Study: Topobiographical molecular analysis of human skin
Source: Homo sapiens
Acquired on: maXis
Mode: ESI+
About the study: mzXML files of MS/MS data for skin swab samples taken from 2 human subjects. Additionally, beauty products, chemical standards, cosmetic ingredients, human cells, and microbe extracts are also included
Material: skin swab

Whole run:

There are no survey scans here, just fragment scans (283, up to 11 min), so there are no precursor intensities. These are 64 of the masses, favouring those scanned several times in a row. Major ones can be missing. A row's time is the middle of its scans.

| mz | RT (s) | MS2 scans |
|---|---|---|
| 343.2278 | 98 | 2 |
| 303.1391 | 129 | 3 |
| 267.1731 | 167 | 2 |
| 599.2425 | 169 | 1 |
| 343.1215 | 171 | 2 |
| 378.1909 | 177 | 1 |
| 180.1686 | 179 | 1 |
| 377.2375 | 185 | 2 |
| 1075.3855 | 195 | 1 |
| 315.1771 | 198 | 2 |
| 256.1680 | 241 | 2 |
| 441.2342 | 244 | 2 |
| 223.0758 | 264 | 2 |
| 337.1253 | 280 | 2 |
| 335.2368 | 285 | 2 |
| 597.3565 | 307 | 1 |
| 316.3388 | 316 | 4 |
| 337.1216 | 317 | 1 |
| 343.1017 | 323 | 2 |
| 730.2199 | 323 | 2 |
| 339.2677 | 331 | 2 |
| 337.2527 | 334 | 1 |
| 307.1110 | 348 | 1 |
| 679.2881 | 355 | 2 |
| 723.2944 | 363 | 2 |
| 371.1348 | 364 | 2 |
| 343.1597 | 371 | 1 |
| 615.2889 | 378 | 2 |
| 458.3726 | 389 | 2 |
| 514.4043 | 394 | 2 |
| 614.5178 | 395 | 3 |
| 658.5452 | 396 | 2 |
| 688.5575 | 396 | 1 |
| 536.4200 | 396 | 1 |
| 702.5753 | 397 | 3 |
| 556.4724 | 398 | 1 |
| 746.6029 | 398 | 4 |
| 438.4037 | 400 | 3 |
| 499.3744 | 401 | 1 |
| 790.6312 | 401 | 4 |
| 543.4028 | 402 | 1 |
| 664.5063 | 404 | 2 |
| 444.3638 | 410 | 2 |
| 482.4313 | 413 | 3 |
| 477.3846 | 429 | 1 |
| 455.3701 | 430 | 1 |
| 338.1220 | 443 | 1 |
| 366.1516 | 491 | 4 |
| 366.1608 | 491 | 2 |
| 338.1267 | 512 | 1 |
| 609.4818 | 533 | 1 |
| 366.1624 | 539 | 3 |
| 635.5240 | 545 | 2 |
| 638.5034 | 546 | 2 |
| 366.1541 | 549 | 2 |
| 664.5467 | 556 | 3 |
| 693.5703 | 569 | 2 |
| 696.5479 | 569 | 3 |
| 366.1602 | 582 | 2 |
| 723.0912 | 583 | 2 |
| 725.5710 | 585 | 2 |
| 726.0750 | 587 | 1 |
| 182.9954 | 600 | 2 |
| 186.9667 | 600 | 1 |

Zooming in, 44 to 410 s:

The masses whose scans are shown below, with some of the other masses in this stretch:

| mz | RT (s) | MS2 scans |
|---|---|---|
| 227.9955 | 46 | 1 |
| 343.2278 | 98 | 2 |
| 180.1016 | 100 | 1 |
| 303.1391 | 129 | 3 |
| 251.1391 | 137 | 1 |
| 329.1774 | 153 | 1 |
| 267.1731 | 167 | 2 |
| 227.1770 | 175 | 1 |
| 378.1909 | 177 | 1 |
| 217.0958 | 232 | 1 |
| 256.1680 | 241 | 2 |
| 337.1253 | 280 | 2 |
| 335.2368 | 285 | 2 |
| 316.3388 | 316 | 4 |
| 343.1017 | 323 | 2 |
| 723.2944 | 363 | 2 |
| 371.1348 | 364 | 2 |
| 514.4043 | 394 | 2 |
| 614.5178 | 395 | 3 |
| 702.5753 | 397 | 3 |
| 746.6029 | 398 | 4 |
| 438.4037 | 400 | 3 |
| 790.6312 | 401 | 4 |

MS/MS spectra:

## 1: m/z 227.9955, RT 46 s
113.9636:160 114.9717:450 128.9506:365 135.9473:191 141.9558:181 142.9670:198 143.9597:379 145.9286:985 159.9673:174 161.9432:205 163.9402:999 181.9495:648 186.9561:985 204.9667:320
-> Likely inorganic or metal-containing ion. This scan alone may not settle the call. Estimated probability 0.78.

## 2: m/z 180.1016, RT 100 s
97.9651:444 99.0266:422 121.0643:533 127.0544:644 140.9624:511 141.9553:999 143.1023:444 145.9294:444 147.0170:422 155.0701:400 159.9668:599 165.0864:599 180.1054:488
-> Ion formula probably C10H14NO2+. Another ion of the same compound would help confirm this. Much of the strong signal is not assigned to this ion.

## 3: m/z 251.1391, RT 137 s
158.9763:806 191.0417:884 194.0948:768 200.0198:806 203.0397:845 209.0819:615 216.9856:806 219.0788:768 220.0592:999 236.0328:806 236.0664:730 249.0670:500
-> Ion formula probably C13H19N2O3+. This scan alone may not settle the call.

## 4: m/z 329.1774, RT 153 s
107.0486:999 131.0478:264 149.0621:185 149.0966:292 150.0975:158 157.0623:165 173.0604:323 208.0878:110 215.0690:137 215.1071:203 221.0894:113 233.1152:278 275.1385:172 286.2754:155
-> Ion formula probably C20H25O4+. Estimated probability 0.86.
Ranked candidates for C20H24O4 [M+H]+:
- 26% Sobetirome, Cc1cc(OCC(=O)O)cc(C)c1Cc1ccc(O)c(C(C)C)c1
- 74% none of these
Assigned peaks:
- 275.1385: C20H19O+ (3 H2O lost)
- 233.1152: C14H17O3+ (C6H8O lost)
- 215.1071: C14H15O2+
- 215.0690: C13H11O3+
- 173.0604: C11H9O2+
- 157.0623: C11H9O+
- 149.0966: C10H13O+
- 131.0478: C9H7O+
- 107.0486: C7H7O+

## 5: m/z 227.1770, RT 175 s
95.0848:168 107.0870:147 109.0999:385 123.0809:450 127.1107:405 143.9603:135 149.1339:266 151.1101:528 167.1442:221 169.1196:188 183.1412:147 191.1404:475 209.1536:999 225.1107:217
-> Ion formula probably C12H23N2O2+. This scan alone may not settle the call.

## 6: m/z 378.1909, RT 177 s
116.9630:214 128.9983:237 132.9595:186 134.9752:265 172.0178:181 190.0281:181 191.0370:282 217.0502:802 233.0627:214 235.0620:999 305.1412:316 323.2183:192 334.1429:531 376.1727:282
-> Ion formula probably C20H28NO6+.

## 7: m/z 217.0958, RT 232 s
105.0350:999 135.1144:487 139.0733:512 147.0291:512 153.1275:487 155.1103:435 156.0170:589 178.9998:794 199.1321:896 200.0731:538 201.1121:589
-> Ion formula probably C10H14N2NaO2+. Another ion of the same compound would help confirm this.

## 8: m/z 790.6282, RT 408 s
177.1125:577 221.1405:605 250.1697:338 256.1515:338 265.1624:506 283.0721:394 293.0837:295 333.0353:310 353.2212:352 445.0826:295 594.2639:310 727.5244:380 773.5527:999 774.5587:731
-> Ion formula probably C44H89NO8P+. This scan alone may not settle the call.

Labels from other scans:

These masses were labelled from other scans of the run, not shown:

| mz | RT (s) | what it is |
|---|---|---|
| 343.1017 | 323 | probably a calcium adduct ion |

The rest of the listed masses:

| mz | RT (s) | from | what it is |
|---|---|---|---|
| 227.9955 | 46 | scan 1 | probably an inorganic or metal-containing ion |
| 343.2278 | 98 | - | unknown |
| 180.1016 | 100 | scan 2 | tentatively C10H14NO2+ (the spectrum may be mixed) |
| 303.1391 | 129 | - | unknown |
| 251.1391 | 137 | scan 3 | tentatively C13H19N2O3+ |
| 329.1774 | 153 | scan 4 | tentatively C20H25O4+ |
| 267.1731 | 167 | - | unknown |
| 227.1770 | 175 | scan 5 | tentatively C12H23N2O2+ |
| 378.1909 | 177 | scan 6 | tentatively C20H28NO6+ |
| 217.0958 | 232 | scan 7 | tentatively C10H14N2NaO2+ |
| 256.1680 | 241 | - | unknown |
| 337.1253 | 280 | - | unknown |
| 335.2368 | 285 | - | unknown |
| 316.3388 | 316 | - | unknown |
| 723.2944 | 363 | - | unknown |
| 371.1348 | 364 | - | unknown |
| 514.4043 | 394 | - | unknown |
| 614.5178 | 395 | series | probably a PEG-type polymer or detergent, in a series 44.026 Da apart in neutral mass |
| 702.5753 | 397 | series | probably a PEG-type polymer or detergent, in a series 44.026 Da apart in neutral mass |
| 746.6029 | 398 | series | probably a PEG-type polymer or detergent, in a series 44.026 Da apart in neutral mass |
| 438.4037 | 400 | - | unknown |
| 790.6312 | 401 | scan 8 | tentatively C44H89NO8P+, in a PEG-type series, so probably a contaminant |